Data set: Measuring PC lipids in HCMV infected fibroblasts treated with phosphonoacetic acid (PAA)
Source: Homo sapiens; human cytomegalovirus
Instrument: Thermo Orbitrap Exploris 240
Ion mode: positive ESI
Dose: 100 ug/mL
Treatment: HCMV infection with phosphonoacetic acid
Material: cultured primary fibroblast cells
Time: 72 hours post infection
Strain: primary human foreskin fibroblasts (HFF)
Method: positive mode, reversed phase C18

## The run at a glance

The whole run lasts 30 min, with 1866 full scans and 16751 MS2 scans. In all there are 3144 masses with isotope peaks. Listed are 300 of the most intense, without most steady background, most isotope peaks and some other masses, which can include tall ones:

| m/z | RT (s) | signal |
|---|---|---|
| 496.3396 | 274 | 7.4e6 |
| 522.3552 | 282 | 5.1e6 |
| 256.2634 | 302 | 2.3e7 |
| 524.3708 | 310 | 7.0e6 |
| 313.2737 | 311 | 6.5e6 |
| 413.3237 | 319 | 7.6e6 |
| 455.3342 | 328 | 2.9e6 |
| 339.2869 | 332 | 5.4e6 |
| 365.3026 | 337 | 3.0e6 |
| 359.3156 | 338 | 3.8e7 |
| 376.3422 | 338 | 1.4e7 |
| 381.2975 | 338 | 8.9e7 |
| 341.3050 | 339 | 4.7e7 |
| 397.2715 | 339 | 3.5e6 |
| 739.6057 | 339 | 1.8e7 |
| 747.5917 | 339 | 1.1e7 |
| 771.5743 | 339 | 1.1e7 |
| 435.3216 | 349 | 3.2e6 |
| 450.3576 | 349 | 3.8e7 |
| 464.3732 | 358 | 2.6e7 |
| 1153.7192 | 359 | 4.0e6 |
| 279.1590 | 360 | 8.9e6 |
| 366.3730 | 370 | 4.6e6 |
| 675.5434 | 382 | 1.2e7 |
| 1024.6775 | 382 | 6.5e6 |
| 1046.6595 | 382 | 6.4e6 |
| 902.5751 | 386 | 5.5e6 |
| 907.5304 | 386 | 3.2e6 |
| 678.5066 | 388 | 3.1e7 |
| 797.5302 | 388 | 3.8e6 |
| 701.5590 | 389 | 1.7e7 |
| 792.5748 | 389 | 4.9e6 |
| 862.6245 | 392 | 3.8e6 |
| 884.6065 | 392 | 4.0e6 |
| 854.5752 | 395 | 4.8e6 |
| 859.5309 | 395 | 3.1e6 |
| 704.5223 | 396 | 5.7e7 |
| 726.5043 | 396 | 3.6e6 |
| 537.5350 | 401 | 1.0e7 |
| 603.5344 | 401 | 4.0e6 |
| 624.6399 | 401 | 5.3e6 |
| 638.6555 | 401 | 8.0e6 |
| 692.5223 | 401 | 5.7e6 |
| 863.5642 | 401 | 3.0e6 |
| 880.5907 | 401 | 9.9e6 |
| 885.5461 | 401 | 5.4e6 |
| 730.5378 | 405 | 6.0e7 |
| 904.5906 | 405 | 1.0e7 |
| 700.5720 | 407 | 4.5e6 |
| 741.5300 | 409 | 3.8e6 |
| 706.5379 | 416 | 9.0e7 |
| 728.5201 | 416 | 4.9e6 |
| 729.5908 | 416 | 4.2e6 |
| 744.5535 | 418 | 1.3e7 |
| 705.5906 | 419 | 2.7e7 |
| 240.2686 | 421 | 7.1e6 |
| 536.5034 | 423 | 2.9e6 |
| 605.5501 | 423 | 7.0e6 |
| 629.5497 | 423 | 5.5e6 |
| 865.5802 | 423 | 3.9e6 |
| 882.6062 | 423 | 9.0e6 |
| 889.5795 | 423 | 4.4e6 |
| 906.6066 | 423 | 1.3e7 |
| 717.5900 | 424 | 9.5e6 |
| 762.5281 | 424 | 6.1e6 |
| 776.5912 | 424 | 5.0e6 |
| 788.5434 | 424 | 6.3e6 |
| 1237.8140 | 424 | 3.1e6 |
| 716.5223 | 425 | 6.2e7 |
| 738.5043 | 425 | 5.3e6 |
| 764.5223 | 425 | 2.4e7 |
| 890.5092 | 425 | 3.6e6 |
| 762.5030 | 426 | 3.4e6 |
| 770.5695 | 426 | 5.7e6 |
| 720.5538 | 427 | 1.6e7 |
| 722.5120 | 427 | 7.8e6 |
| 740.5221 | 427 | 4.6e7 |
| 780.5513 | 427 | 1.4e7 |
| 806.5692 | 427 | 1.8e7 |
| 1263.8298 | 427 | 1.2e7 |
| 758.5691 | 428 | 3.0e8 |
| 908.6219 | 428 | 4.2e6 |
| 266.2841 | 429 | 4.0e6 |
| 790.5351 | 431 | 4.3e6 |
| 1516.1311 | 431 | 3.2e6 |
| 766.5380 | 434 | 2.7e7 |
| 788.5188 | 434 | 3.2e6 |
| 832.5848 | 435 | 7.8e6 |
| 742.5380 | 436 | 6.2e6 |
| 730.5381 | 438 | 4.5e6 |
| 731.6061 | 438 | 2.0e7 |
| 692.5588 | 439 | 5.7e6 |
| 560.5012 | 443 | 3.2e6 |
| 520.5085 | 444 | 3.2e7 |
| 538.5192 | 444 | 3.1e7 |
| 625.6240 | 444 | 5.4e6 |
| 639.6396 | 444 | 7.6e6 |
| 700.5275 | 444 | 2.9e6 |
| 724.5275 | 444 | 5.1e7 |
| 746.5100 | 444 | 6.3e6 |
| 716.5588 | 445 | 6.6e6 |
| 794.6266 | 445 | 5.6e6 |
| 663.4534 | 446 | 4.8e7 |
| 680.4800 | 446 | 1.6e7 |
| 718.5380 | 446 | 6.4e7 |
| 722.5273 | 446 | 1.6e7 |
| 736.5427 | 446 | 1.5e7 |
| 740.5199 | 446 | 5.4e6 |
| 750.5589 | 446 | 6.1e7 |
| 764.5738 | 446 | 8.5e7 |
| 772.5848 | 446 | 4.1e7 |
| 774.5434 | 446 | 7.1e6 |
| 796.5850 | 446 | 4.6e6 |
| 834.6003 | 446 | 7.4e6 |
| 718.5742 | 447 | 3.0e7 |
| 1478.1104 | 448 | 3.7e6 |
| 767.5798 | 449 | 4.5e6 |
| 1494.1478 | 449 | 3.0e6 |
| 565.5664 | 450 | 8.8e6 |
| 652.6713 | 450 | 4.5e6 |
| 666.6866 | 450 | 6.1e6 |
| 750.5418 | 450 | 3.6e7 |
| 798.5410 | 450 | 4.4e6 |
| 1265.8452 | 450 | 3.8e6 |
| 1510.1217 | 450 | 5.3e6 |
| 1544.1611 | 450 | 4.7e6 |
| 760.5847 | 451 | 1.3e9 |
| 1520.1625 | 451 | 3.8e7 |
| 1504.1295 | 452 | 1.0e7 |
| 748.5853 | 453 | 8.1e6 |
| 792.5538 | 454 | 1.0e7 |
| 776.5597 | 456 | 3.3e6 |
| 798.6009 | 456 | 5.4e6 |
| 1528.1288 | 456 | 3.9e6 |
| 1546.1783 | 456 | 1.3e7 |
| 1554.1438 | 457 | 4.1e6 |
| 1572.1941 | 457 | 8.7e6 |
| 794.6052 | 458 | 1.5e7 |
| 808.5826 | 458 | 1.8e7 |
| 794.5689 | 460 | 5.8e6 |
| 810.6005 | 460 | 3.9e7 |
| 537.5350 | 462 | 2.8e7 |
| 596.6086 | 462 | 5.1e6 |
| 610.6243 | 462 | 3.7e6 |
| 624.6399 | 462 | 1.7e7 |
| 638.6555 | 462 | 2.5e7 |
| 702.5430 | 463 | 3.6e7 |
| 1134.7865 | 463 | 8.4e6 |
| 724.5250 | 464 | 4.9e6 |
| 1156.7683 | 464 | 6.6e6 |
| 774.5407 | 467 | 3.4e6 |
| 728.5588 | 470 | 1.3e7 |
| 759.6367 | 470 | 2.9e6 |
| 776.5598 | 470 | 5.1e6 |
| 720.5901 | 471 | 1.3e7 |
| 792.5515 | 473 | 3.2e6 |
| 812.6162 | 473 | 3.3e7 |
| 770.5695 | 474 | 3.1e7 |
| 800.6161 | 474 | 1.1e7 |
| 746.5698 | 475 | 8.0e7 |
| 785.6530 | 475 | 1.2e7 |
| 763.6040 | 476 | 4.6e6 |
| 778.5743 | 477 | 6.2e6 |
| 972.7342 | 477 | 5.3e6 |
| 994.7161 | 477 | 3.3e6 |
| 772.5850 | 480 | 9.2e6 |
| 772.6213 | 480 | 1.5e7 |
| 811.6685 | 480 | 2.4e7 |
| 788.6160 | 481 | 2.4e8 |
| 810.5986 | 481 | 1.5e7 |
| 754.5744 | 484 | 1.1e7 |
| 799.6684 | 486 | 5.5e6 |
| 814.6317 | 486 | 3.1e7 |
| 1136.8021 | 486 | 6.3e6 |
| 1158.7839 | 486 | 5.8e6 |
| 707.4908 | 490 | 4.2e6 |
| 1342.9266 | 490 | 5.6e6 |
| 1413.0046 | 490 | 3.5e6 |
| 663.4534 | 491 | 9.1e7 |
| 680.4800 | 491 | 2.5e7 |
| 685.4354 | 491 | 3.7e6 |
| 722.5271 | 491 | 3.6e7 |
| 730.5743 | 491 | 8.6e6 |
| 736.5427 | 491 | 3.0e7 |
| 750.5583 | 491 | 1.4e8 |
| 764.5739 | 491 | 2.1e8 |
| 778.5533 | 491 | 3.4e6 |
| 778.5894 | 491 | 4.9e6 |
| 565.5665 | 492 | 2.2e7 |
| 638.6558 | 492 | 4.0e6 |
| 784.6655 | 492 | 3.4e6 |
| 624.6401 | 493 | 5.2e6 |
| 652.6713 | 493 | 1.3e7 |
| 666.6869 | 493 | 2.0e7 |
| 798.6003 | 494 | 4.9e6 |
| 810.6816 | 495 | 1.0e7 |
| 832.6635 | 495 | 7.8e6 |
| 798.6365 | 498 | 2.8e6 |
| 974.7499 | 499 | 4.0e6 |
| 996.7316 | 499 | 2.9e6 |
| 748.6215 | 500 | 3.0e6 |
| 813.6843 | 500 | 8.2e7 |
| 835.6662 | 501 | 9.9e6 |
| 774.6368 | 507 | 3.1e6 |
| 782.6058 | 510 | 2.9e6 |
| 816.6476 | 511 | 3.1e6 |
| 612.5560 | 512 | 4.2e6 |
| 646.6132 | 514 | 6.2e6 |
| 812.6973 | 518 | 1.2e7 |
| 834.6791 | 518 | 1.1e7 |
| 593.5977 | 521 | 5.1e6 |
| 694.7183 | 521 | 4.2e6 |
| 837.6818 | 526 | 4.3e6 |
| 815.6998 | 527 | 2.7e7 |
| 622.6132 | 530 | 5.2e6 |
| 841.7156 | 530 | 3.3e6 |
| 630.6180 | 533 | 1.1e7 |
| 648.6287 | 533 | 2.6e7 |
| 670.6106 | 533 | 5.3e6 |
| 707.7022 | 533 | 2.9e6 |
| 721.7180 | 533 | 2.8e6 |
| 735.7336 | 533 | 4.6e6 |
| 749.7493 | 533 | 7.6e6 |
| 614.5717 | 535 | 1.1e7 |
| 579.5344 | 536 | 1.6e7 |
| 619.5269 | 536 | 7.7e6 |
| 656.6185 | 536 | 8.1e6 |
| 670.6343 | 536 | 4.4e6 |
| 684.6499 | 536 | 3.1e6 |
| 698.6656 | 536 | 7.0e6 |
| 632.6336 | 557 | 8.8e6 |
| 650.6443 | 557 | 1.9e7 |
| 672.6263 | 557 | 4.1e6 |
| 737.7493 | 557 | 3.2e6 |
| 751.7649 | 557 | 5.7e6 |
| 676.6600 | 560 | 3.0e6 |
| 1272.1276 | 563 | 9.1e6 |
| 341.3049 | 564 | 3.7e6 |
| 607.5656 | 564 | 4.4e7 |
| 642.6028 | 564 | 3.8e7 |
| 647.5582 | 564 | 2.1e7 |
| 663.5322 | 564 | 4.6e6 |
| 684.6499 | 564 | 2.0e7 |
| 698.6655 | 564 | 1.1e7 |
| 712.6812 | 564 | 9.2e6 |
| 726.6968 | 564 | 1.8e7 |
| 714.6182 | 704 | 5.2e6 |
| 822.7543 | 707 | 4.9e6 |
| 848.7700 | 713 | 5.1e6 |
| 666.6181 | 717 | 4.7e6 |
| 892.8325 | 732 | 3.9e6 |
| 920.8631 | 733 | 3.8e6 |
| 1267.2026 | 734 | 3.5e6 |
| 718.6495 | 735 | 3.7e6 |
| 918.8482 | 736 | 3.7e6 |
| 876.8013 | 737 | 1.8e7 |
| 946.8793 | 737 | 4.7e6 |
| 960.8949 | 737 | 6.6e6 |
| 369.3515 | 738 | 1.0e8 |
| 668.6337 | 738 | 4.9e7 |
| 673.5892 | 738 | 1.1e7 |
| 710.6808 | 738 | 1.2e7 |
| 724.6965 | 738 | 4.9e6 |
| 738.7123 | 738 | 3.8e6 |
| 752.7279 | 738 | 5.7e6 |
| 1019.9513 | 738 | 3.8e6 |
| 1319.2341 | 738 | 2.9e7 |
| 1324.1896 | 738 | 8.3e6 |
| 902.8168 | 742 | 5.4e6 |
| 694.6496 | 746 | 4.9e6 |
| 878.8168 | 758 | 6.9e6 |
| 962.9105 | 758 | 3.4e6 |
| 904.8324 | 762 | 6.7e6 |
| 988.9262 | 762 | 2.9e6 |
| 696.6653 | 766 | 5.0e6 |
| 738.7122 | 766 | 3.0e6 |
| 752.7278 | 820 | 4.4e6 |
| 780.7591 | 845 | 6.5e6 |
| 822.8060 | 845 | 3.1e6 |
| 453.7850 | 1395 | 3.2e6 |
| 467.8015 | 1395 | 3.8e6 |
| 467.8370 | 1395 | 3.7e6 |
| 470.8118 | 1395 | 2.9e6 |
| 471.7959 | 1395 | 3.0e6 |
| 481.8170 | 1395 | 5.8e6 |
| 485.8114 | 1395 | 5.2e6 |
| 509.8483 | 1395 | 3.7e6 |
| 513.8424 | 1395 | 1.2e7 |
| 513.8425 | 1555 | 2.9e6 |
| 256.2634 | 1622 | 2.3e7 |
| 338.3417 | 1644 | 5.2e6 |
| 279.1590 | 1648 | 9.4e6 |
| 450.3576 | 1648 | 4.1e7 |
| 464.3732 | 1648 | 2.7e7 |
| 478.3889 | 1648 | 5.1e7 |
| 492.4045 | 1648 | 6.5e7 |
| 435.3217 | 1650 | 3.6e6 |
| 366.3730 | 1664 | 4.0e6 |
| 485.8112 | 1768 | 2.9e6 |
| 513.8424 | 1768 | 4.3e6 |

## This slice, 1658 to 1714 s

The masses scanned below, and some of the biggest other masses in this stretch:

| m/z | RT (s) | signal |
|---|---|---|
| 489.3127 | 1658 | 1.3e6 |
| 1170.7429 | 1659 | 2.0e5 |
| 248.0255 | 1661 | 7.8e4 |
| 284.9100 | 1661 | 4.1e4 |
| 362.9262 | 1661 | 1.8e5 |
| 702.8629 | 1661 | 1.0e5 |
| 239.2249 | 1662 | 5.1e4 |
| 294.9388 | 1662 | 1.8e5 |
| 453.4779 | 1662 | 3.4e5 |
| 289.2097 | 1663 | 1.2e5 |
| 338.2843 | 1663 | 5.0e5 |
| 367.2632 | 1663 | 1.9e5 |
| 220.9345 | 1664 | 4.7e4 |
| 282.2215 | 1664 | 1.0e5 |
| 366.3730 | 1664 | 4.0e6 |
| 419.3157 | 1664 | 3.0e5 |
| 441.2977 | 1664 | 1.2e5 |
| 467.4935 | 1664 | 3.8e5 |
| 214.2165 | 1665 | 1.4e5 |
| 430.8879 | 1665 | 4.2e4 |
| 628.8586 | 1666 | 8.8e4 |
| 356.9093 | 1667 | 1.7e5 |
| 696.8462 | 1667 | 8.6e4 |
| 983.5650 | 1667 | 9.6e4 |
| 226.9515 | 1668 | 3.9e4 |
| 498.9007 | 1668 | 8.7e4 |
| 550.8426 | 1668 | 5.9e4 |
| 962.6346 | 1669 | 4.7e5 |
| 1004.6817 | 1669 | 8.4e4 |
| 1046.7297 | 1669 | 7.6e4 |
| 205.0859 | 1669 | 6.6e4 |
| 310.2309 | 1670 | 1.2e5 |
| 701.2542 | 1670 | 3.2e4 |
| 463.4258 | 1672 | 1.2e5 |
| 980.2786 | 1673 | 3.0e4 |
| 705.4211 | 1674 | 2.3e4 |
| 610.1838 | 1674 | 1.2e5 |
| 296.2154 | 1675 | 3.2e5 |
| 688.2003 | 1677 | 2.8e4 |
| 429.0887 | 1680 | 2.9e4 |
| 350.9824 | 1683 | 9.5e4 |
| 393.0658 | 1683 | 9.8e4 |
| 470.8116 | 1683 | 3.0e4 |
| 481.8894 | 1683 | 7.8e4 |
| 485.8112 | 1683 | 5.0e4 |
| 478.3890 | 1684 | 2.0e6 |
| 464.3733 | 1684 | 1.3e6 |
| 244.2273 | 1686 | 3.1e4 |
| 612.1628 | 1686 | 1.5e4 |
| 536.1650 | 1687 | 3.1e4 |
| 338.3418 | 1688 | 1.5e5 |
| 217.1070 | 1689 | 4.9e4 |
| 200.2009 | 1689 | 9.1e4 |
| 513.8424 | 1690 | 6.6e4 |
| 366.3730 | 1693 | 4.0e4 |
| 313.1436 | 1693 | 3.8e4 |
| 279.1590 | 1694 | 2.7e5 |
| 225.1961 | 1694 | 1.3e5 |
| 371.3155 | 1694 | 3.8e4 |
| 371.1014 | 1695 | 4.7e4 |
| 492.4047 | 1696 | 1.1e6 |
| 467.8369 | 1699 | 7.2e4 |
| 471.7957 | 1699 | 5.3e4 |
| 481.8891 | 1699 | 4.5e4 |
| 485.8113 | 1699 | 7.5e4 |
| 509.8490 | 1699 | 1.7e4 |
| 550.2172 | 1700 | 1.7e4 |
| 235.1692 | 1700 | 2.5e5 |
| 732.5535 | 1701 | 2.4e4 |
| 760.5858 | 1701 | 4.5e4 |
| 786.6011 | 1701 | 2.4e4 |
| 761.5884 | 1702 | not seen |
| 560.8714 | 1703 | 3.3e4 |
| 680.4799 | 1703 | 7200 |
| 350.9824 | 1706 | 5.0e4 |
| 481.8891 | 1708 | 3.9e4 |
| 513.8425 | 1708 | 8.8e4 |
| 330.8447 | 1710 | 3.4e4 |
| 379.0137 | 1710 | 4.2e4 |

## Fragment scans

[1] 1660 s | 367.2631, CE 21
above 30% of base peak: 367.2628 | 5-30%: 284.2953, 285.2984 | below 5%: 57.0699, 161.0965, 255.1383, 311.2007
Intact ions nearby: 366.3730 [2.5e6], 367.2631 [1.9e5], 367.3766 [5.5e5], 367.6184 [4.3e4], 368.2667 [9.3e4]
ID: Formula: undetermined. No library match. The spectrum may be mixed.

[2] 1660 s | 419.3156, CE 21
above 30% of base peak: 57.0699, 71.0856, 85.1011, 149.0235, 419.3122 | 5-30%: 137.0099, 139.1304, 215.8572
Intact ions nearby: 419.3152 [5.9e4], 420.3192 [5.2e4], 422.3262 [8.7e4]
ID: Formula: undetermined. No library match.

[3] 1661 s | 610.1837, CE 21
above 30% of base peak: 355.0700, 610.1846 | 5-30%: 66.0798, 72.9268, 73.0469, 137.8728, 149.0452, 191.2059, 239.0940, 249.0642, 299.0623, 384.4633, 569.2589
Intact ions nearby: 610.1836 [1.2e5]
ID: Likely siloxane background ion. This scan alone may not settle the call.

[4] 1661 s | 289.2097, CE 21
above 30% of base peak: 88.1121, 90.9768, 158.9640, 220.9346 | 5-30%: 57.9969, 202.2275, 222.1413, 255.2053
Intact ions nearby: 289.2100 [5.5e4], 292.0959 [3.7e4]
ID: Likely inorganic or metal-containing ion.

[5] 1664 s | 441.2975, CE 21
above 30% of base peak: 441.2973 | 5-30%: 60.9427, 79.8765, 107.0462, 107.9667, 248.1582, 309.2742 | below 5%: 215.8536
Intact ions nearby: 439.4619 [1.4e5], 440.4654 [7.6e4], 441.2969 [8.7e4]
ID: Composition C26H42NaO4+; not identified further. This ion alone may not settle the call.

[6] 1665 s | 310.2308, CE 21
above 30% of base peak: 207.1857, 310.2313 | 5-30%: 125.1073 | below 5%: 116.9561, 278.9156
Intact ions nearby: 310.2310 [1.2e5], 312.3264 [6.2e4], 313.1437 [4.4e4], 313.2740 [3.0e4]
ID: Tentatively N,N'-dicyclohexylthiomorpholine-4-carboximidamide, C1CCC(N=C(NC2CCCCC2)N2CCSCC2)CC1 (C17H31N3S, [M+H]+). This scan alone may not settle the call.
Ranked candidates for C17H31N3S [M+H]+: N,N'-dicyclohexylthiomorpholine-4-carboximidamide, C1CCC(N=C(NC2CCCCC2)N2CCSCC2)CC1 0.52; other 0.48
Peaks: 125.1073 C7H13N2+ (C10H19NS lost); 207.1857 C13H23N2+ (C4H9NS lost); 310.2313 C17H32N3S+ (precursor)

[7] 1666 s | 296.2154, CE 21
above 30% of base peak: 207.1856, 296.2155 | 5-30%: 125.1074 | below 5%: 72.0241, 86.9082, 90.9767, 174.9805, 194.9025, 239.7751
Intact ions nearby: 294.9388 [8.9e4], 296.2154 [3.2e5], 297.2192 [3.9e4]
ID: Ranked ion formulas (unconfirmed): C16H30N3S+ 0.70. Under C16H30N3S+: assigned product ions: 207.1856 C13H23N2+, 125.1074 C7H13N2+. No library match.

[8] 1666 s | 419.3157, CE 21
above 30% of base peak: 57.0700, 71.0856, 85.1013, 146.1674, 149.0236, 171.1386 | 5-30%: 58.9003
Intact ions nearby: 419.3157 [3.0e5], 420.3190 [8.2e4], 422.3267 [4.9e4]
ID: C26H43O4+; most likely C26H42O4 as [M+H]+. No structure assigned.
Peaks: 57.0700 C4H9+; 71.0856 C5H11+; 85.1013 C6H13+; 149.0236 C8H5O3+; 171.1386 C10H19O2+

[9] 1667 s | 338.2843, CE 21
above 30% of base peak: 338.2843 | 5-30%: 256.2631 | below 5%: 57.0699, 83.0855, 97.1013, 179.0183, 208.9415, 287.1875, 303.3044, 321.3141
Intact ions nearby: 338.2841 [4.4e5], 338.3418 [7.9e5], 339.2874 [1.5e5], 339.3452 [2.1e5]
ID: Formula: undetermined. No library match. The spectrum may be mixed.

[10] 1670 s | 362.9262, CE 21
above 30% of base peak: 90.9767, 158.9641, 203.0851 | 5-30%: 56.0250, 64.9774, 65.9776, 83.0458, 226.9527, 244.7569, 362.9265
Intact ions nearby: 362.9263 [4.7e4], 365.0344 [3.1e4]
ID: Likely salt cluster ion.

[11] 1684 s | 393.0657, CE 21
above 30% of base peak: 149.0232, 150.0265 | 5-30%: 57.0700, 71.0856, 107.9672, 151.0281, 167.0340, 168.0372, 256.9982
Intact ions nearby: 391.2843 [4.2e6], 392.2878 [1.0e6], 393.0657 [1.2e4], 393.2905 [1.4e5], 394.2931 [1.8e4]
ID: Formula: undetermined. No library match. The spectrum may be mixed.

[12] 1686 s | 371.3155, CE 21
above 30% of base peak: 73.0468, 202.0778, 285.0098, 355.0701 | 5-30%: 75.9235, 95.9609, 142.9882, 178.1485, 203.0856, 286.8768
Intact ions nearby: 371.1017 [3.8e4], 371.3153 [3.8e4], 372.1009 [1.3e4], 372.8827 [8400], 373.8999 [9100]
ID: Likely siloxane background ion.

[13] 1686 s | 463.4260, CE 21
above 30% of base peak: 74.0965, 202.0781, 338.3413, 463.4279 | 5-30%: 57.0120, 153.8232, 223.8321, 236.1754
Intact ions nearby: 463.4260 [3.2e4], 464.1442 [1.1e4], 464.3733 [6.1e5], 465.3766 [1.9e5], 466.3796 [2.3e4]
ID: Ion formula probably C29H55N2O2+. This scan alone may not settle the call.
Peaks: 74.0965 C4H12N+; 338.3413 C22H44NO+ (C7H11NO lost); 463.4279 C29H55N2O2+ (precursor)

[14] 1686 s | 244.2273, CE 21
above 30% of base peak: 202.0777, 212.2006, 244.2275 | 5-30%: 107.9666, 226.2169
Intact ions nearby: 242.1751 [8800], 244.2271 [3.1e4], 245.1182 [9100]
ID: Ion formula probably C14H30NO2+. Much of the strong signal is not assigned to this ion.

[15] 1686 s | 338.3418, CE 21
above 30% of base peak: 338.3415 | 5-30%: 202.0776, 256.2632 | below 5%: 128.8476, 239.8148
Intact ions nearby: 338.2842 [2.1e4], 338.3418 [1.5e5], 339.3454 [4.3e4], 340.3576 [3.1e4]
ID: Ion formula probably C22H44NO+. This scan alone may not settle the call.

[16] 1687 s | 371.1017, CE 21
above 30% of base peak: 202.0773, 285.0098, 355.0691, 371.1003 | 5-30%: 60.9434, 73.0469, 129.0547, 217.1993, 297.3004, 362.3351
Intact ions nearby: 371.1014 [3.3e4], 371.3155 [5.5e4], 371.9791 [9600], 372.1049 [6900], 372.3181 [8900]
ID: Likely siloxane background ion. This scan alone may not settle the call. The spectrum may be mixed.

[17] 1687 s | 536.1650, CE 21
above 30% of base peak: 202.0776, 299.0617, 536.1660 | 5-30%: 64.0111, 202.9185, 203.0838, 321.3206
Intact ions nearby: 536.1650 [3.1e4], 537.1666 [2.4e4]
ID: Likely siloxane background ion. This scan alone may not settle the call.

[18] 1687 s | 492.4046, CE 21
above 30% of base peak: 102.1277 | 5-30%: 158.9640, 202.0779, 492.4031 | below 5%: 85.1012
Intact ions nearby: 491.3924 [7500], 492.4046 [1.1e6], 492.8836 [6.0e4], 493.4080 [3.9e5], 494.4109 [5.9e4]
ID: Tentatively CCCCCCNC(=O)CCC(C)C1CCC2C3C(O)CC4CC(O)CCC4(C)C3CC(O)C12C (C30H53NO4, [M+H]+).
Ranked candidates for C30H53NO4 [M+H]+: CCCCCCNC(=O)CCC(C)C1CCC2C3C(O)CC4CC(O)CCC4(C)C3CC(O)C12C 0.50; CCCCCCNC(=O)CCC(C)C1CCC2C3C(O)C(O)C4CC(O)CCC4(C)C3CCC12C (in silico) 0.04; other 0.46
Peaks: 85.1012 C6H13+; 102.1277 C6H16N+; 492.4031 C30H54NO4+ (precursor)

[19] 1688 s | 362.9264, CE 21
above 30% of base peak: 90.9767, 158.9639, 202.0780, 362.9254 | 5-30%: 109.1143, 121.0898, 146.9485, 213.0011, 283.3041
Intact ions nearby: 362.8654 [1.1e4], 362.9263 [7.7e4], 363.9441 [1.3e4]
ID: Likely salt cluster ion.

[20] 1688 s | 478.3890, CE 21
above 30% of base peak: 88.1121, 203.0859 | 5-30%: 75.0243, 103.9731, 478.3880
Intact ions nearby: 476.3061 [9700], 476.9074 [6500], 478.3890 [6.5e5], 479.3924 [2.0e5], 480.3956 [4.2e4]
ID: Ion formula probably C29H52NO4+.
Peaks: 88.1121 C5H14N+; 478.3880 C29H52NO4+ (precursor)

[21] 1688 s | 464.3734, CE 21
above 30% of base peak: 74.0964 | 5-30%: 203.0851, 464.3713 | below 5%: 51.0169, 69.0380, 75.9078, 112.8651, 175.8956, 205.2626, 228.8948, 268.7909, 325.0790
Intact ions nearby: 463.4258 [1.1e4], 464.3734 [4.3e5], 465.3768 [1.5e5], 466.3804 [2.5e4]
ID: Ion formula probably C28H50NO4+.
Peaks: 74.0964 C4H12N+; 464.3713 C28H50NO4+ (precursor)

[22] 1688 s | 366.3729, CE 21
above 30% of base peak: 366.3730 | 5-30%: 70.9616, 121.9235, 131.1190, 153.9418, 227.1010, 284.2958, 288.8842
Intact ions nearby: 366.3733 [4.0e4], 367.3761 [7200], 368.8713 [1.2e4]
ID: Ion formula probably C24H48NO+. This scan alone may not settle the call.

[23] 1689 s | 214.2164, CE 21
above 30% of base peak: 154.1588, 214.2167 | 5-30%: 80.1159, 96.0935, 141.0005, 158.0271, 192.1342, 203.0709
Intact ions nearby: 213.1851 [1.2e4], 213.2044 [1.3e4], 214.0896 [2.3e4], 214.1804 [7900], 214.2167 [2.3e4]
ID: Ion formula probably C13H28NO+. The spectrum may be mixed.

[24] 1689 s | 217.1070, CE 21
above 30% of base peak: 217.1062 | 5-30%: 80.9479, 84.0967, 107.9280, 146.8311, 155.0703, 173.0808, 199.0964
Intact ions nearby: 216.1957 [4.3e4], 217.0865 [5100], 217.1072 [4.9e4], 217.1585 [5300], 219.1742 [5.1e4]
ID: Ion formula probably C10H17O5+. This scan alone may not settle the call.
Ranked candidates for C10H16O5 [M+H]+: Lactone G (AA-DEG), O=C1CCCCC(=O)OCCOCCO1 0.10; other 0.90
Peaks: 155.0703 C8H11O3+ (C2H6O2 lost); 173.0808 C8H13O4+ (C2H4O lost); 199.0964 C10H15O4+ (H2O lost); 217.1062 C10H17O5+ (precursor)

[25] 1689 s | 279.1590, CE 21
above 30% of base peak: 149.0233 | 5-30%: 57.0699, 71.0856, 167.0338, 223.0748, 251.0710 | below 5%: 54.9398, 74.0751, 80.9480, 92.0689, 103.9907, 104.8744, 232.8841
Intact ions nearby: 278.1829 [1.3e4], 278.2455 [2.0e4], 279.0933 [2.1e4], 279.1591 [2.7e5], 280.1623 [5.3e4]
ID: Tentatively MEHP, CCCCC(CC)COC(=O)c1ccccc1C(=O)O (C16H22O4, [M+H]+).
Ranked candidates for C16H22O4 [M+H]+: MEHP, CCCCC(CC)COC(=O)c1ccccc1C(=O)O 0.65; Octyl hydrogen phthalate, CCCCCCCCOC(=O)c1ccccc1C(=O)O 0.04; other 0.31
Peaks: 57.0699 C4H9+; 71.0856 C5H11+; 149.0233 C8H5O3+ (C8H18O lost); 167.0338 C8H7O4+ (C8H16 lost)

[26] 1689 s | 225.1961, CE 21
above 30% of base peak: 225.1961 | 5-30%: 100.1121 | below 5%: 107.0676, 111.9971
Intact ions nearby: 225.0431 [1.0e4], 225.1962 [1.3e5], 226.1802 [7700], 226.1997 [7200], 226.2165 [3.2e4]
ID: C13H25N2O+; most likely C13H24N2O as [M+H]+. No structure assigned.
Ranked candidates for C13H24N2O [M+H]+: Dicyclohexylurea, O=C(NC1CCCCC1)NC1CCCCC1 0.36; other 0.64
Peaks: 100.1121 C6H14N+ (C7H11NO lost); 225.1961 C13H25N2O+ (precursor)

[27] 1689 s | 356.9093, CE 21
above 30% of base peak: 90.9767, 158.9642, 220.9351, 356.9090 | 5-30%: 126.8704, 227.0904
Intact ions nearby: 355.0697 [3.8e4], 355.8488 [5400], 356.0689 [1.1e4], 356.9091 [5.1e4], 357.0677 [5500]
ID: Likely inorganic or metal-containing ion.

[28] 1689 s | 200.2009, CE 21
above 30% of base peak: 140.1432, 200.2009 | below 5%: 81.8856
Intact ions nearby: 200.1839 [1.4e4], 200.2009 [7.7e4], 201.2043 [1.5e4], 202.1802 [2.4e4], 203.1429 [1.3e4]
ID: Composition C12H26NO+; not identified further. This scan alone may not settle the call.
Peaks: 140.1432 C9H18N+ (C3H8O lost); 200.2009 C12H26NO+ (precursor)

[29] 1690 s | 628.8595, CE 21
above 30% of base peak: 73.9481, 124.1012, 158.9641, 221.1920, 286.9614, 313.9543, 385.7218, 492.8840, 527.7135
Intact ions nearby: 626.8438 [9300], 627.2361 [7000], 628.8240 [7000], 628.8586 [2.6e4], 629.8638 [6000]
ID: Likely inorganic or metal-containing ion.

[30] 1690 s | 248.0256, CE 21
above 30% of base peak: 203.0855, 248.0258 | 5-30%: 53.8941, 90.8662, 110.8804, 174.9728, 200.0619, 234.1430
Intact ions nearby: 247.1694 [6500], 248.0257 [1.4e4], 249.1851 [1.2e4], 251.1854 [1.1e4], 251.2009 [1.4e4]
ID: Ion formula probably C8H11ClN3O2S+. This scan alone may not settle the call.

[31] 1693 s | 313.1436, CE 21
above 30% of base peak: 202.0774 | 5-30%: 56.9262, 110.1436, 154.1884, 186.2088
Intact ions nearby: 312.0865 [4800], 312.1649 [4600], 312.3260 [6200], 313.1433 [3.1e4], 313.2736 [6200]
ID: Ion formula probably C19H21O4+.
Peaks: 202.0774 C16H10+•

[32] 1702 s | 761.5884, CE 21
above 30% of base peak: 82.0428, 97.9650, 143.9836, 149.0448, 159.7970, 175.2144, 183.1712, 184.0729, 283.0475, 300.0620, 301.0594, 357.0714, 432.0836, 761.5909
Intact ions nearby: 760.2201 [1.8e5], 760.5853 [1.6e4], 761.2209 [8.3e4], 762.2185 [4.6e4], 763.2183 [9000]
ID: Ion formula probably C42H83NO8P+. What was isolated is the M+1 isotope of that ion.

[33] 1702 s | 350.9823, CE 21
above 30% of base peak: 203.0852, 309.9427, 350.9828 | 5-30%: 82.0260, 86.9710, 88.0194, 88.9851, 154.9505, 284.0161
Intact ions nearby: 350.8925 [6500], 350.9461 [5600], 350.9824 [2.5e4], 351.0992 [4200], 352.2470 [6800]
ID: Likely inorganic or metal-containing ion. This scan alone may not settle the call.

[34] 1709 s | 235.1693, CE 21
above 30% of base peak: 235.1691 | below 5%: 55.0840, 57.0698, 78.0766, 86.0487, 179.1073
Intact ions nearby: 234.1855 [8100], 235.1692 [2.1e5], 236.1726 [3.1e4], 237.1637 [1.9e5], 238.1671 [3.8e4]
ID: Composition C15H23O2+; not identified further.
Ranked candidates for C15H22O2 [M+H]+: 3,5-Di-tert-butylsalicylaldehyde, CC(C)(C)c1cc(C=O)c(O)c(C(C)(C)C)c1 0.26; 3,5-Ditert-butyl-4-hydroxybenzaldehyde, CC(C)(C)c1cc(C=O)cc(C(C)(C)C)c1O 0.08; other 0.66
Peaks: 57.0698 C4H9+ (C11H14O2 lost); 179.1073 C11H15O2+ (C4H8 lost); 235.1691 C15H23O2+ (precursor)

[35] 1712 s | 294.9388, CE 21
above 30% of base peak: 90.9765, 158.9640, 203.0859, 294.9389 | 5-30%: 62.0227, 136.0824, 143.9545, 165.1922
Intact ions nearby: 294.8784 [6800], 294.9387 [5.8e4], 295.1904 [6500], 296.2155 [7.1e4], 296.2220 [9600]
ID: Likely salt cluster ion.

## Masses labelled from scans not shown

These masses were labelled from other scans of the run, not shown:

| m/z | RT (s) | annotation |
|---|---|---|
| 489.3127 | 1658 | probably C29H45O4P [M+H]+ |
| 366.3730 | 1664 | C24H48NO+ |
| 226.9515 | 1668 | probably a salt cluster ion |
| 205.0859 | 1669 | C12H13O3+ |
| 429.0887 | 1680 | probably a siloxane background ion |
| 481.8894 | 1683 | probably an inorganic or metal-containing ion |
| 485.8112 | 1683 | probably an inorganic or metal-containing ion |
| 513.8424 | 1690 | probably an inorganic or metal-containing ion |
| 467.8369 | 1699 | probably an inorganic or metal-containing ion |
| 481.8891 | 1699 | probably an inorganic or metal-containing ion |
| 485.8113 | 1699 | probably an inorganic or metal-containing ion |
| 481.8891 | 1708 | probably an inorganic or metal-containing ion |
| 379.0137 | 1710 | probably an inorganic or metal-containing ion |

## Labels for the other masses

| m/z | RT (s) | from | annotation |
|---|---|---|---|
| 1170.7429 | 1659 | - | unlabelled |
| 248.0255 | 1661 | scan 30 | tentatively C8H11ClN3O2S+ |
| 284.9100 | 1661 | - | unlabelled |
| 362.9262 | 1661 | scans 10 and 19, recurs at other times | probably a salt cluster ion (perhaps background, or a peak's tail) |
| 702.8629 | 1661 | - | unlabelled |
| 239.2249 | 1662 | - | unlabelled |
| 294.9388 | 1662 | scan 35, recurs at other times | probably a salt cluster ion (perhaps background, or a peak's tail) |
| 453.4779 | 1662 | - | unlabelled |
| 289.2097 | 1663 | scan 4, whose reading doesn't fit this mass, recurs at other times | unlabelled (perhaps background, or a peak's tail) |
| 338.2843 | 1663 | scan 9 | unlabelled |
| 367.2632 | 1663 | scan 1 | unlabelled |
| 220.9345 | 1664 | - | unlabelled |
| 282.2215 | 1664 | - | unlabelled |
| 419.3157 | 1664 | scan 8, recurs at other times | probably C26H42O4 [M+H]+ (perhaps background, or a peak's tail) |
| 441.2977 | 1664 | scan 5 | probably C26H42NaO4+ |
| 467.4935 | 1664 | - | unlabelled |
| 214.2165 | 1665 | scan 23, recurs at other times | tentatively C13H28NO+ (the spectrum may be mixed) (perhaps background, or a peak's tail) |
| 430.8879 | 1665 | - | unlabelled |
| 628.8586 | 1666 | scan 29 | probably an inorganic or metal-containing ion |
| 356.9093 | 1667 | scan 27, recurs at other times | probably an inorganic or metal-containing ion (perhaps background, or a peak's tail) |
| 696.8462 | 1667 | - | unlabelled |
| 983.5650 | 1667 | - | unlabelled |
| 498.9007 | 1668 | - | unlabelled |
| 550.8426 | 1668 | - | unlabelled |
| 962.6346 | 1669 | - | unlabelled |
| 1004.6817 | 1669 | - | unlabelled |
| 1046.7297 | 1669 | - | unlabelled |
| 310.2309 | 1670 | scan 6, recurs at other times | tentatively N,N'-dicyclohexylthiomorpholine-4-carboximidamide, C17H31N3S [M+H]+ (perhaps background, or a peak's tail) |
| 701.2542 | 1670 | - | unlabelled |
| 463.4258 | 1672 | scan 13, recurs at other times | tentatively C29H55N2O2+ (perhaps background, or a peak's tail) |
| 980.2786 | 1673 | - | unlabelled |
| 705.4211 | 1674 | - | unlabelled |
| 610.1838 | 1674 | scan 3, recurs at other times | probably a siloxane background ion (perhaps background, or a peak's tail) |
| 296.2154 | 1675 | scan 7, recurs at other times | unlabelled (perhaps background, or a peak's tail) |
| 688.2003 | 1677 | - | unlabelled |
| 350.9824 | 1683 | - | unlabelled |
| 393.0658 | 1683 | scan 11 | unlabelled |
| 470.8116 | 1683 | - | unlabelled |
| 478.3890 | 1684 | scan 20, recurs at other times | tentatively C29H52NO4+ (perhaps background, or a peak's tail) |
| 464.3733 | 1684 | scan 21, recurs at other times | tentatively C28H50NO4+ (perhaps background, or a peak's tail) |
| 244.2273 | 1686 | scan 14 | tentatively C14H30NO2+ (the spectrum may be mixed) |
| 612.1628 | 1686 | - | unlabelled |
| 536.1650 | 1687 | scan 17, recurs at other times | probably a siloxane background ion (perhaps background, or a peak's tail) |
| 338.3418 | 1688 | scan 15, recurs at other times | tentatively C22H44NO+ (perhaps background, or a peak's tail) |
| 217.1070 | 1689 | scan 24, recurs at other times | tentatively C10H17O5+ (perhaps background, or a peak's tail) |
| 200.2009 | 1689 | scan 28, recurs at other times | probably C12H26NO+ (perhaps background, or a peak's tail) |
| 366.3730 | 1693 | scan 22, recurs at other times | tentatively C24H48NO+ (perhaps background, or a peak's tail) |
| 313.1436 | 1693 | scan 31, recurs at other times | tentatively C19H21O4+ (perhaps background, or a peak's tail) |
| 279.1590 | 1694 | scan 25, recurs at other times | tentatively MEHP, C16H22O4 [M+H]+, usually a lab contaminant (perhaps background, or a peak's tail) |
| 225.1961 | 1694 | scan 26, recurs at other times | probably C13H24N2O [M+H]+ (perhaps background, or a peak's tail) |
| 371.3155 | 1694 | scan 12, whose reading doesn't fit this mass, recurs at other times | unlabelled (perhaps background, or a peak's tail) |
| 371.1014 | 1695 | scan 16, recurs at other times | probably a siloxane background ion (perhaps background, or a peak's tail) |
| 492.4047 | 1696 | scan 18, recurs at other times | tentatively CCCCCCNC(=O)CCC(C)C1CCC2C3C(O)CC4CC(O)CCC4(C)C3CC(O)C12C, C30H53NO4 [M+H]+ (perhaps background, or a peak's tail) |
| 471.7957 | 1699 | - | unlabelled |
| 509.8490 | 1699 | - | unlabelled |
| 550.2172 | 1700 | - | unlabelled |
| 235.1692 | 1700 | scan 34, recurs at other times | C15H23O2+ (perhaps background, or a peak's tail) |
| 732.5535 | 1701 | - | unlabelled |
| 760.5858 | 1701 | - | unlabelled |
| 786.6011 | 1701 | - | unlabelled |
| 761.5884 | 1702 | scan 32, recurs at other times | perhaps an isotope peak of C42H83NO8P+ (not in the survey scan, so doubtful) (perhaps background, or a peak's tail) |
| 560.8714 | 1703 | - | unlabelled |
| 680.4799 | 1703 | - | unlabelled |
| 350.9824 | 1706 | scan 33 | probably an inorganic or metal-containing ion |
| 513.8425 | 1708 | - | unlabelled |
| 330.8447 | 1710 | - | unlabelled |